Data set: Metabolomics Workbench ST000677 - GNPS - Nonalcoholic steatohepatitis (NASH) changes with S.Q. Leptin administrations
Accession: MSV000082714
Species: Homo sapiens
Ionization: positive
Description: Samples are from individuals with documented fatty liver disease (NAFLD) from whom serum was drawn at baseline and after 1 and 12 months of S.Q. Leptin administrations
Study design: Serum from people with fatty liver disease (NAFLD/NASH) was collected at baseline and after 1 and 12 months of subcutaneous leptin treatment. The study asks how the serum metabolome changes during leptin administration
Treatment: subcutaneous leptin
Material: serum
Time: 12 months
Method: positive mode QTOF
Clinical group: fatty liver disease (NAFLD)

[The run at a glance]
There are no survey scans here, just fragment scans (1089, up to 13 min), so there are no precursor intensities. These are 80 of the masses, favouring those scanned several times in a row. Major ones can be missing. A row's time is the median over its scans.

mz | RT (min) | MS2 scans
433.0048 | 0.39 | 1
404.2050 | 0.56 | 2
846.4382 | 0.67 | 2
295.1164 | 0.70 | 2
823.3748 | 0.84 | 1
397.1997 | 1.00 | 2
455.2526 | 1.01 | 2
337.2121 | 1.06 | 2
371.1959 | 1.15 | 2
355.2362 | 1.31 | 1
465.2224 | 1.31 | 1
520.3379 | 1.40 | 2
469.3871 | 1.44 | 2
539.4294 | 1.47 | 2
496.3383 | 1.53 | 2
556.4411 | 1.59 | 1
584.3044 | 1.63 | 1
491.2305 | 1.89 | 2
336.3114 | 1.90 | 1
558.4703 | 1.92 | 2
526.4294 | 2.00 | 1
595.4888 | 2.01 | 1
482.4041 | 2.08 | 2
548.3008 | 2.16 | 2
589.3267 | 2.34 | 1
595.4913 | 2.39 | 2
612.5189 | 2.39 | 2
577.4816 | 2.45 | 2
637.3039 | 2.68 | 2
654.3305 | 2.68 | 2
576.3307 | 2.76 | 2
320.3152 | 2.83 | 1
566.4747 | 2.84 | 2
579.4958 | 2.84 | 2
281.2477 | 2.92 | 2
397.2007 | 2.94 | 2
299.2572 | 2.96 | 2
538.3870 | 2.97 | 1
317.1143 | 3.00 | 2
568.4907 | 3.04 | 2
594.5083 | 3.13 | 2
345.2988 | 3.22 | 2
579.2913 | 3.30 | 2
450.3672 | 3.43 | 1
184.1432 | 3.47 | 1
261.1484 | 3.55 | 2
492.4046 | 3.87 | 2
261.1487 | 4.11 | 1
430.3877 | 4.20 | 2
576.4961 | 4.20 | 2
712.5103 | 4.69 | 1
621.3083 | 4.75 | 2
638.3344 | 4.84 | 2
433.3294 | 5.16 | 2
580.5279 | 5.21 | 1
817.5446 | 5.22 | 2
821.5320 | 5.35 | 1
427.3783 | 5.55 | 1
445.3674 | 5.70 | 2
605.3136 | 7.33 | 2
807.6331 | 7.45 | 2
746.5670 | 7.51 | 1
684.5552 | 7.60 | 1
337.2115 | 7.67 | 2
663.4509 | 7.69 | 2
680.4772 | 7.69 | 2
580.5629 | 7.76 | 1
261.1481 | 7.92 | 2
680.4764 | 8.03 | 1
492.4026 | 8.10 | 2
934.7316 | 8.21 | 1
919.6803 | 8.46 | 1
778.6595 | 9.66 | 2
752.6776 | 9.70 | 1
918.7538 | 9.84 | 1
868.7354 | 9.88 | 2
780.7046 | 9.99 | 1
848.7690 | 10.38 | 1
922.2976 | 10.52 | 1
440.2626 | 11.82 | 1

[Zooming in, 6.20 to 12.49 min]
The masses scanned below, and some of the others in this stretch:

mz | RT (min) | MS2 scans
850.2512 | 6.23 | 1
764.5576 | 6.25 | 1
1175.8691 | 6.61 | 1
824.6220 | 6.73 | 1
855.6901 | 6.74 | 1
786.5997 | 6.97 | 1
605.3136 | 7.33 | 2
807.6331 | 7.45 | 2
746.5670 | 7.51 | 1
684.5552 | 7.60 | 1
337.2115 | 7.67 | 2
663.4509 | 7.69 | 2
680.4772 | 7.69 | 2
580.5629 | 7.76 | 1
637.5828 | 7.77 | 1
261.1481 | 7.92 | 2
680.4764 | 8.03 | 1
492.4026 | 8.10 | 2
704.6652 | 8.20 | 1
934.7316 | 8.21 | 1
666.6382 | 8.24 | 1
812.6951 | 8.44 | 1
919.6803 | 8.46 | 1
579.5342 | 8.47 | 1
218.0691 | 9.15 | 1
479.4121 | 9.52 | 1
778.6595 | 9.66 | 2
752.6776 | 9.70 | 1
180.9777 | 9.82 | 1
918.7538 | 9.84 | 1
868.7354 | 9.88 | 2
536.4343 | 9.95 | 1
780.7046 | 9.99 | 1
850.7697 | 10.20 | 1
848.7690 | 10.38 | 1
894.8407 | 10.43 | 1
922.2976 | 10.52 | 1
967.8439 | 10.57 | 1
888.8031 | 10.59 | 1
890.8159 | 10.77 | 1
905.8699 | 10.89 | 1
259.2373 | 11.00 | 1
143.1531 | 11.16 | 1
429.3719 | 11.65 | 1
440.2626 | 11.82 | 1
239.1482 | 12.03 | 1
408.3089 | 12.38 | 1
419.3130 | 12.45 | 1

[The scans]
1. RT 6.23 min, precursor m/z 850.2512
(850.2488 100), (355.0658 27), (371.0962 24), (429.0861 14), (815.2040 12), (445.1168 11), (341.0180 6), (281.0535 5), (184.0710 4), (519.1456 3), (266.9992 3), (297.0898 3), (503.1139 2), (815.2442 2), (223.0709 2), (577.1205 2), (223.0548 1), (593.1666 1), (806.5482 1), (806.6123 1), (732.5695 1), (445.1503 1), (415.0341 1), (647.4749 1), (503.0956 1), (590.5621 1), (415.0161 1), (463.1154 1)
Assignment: Likely siloxane background ion.

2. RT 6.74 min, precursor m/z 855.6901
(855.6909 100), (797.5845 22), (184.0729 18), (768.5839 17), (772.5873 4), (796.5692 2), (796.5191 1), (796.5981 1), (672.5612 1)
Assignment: Ion formula probably C49H96N2O7P+.
Peak formulas, by exact mass:
184.0729 C5H15NO4P+
768.5839 C44H83NO7P+ (loss of C5H13N)
855.6909 precursor

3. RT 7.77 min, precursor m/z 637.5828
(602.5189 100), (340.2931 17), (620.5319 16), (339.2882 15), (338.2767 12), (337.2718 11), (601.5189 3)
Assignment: Ion formula probably C39H77N2O4+. Some main peaks are unassigned, so the spectrum may be mixed.

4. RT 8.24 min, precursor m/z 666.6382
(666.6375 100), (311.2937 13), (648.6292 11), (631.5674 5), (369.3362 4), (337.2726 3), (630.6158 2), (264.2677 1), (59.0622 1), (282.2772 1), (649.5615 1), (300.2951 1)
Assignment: Tentatively the lipid Cer 42:1;O3 (C42H83NO4, [M+H]+).
Peak formulas, by exact mass:
264.2677 C18H34N+
282.2772 C18H36NO+
311.2937 C20H39O2+
337.2726 C21H37O3+
369.3362 C23H45O3+
630.6158 C42H80NO2+ (loss of 2 H2O)
648.6292 C42H82NO3+ (loss of H2O)
666.6375 precursor

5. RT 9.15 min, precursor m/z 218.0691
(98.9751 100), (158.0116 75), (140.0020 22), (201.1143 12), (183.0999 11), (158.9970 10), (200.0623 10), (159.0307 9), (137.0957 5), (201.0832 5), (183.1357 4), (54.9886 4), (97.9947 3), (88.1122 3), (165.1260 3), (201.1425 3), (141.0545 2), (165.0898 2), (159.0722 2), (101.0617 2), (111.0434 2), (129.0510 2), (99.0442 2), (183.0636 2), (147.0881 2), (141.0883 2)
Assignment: Likely calcium adduct ion: CaC7H16NO4+.

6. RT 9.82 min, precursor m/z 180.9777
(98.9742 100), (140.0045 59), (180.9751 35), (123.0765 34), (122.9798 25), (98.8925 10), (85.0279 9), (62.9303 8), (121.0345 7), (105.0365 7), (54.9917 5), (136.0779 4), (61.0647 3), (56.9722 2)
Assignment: Likely inorganic or metal-containing ion.

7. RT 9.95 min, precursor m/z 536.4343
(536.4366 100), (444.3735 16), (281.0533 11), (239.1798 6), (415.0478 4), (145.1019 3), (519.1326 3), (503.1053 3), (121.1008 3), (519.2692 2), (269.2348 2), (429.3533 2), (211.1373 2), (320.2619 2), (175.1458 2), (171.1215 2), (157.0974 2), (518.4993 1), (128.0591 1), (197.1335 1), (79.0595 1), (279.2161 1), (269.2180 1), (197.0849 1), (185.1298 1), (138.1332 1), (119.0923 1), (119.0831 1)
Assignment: By mass alone: 145.1019 C11H13+, 121.1008 C9H13+.

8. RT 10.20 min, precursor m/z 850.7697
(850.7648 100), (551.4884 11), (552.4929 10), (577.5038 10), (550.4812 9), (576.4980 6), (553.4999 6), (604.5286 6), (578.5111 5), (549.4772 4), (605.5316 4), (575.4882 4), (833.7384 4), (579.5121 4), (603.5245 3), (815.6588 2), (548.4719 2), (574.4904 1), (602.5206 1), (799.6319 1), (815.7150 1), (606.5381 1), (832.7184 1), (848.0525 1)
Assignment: Ion formula probably C53H102NO6+. What was isolated is the M+2 isotope of that ion.

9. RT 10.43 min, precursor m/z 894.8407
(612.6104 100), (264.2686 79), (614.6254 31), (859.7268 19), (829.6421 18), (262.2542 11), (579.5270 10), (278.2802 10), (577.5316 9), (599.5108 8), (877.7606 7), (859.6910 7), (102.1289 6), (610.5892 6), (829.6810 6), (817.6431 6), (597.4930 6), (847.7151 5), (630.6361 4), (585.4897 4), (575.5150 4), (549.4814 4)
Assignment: Ion formula probably C56H110NO6+. What was isolated is the M+2 isotope of that ion.

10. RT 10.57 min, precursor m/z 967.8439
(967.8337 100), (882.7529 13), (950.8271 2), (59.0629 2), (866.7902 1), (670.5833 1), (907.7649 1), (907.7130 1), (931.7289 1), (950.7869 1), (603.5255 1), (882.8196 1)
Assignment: Ion formula probably C61H111N2O6+. Another ion of the same compound would help confirm this.
Peak formulas, by exact mass:
603.5255 C34H71N2O6+
866.7902 C57H104NO4+ (loss of C4H7NO2)
882.7529 C56H100NO6+ (loss of C5H11N)
967.8337 precursor

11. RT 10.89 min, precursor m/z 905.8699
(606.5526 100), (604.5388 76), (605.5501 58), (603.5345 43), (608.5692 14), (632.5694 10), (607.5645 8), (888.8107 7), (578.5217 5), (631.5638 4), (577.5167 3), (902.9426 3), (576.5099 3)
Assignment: Ion formula probably C57H113N2O5+. Another ion of the same compound would help confirm this.
Peak formulas, by exact mass:
604.5388 C39H72O4+•
605.5501 C39H73O4+
607.5645 C39H75O4+

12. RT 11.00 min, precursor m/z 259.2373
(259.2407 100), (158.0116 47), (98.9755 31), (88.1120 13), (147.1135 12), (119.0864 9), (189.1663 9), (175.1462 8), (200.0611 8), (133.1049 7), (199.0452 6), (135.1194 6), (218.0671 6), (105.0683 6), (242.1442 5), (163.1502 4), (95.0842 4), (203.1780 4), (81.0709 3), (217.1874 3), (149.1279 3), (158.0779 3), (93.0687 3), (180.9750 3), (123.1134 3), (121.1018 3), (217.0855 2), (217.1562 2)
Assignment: By mass alone: 149.1279 C6H17N2O2+, 88.1120 C5H14N+.

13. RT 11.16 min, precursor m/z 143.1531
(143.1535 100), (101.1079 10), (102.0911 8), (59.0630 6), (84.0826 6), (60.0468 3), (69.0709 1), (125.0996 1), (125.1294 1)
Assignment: Ion C8H19N2+, likely [M+H]+ of C8H18N2; structure open.

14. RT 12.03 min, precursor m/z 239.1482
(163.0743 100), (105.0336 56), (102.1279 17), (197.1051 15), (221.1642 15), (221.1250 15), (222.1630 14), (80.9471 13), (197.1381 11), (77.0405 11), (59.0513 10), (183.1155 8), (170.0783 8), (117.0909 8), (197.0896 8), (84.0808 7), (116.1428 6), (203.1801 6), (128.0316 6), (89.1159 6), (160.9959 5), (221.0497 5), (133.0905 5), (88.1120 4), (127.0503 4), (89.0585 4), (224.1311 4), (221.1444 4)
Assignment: Losses from the precursor: C2H2O to 197.1381. By mass alone: 116.1428 C7H18N+, 102.1279 C6H16N+, 84.0808 C5H10N+.

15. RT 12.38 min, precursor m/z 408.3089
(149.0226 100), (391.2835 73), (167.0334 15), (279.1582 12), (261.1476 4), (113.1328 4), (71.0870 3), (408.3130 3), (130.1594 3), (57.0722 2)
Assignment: Ion C24H42NO4+, likely [M+NH4]+ of C24H38O4; structure open. Class: Benzene and substituted derivatives.
Peak formulas, by exact mass:
149.0226 C8H5O3+
167.0334 C8H7O4+
279.1582 C16H23O4+ (loss of C8H19N)
391.2835 C24H39O4+ (loss of NH3)
408.3130 precursor

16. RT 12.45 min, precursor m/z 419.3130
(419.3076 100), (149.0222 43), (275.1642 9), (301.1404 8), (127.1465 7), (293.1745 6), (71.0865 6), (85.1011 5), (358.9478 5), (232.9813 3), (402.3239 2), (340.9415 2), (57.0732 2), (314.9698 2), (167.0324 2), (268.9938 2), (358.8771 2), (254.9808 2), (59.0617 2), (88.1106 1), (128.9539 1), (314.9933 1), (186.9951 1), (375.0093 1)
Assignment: By mass alone: 85.1011 C6H13+, 71.0865 C5H11+. Formula candidates: C26H43O4+, score 0.39. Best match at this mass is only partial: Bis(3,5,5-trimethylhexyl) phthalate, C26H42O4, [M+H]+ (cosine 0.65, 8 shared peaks).

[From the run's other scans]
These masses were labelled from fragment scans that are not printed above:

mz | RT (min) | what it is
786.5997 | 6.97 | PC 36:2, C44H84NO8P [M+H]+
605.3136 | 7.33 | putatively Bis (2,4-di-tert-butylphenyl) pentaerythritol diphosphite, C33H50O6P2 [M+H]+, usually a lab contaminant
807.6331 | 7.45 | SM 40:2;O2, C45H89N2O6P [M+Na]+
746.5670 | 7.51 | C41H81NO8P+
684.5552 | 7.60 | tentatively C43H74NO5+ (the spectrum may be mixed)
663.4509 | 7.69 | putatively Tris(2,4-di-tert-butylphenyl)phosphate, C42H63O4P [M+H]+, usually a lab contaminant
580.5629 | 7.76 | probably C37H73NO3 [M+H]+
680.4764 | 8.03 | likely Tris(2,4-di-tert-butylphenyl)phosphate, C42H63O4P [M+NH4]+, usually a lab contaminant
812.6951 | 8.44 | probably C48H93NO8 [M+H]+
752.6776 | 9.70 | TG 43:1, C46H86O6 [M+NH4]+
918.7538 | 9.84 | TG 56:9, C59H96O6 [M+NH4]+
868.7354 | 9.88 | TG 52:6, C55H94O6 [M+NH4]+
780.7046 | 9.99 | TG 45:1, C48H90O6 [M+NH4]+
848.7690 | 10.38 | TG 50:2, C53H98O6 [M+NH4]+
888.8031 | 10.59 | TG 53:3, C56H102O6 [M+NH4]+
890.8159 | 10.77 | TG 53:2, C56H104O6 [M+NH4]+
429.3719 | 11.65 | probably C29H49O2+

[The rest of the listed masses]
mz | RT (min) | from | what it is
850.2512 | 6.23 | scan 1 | probably a siloxane background ion
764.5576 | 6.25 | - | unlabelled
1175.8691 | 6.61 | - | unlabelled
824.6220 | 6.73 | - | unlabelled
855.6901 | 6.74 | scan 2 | tentatively C49H96N2O7P+
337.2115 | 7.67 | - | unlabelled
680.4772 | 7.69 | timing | probably [M+NH4]+ of the molecule that gives 663.4509 (putatively Tris(2,4-di-tert-butylphenyl)phosphate), usually a lab contaminant
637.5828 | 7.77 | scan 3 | tentatively C39H77N2O4+ (the spectrum may be mixed)
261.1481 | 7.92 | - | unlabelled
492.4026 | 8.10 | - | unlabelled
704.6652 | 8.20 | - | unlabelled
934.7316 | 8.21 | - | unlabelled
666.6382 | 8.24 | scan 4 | tentatively Cer 42:1;O3, C42H83NO4 [M+H]+
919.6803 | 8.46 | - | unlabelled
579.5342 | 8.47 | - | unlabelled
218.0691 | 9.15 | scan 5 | probably a calcium adduct ion
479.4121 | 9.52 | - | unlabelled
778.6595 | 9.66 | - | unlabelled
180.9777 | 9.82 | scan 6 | probably an inorganic or metal-containing ion
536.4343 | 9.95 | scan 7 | unlabelled
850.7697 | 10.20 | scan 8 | perhaps an isotope peak of C53H102NO6+
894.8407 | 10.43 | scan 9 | perhaps an isotope peak of C56H110NO6+
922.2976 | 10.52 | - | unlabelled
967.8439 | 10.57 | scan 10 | tentatively C61H111N2O6+
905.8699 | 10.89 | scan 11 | tentatively C57H113N2O5+
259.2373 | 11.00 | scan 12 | unlabelled
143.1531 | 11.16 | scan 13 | probably C8H18N2 [M+H]+
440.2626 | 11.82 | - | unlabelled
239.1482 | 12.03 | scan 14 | unlabelled
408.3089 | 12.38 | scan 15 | probably C24H38O4 [M+NH4]+
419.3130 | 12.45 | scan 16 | unlabelled

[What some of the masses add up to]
- At 7.69 min, 2 masses probably come from one molecule, putatively Tris(2,4-di-tert-butylphenyl)phosphate (C42H63O4P), usually a lab contaminant: 663.4509 [M+H]+ and 680.4772 [M+NH4]+.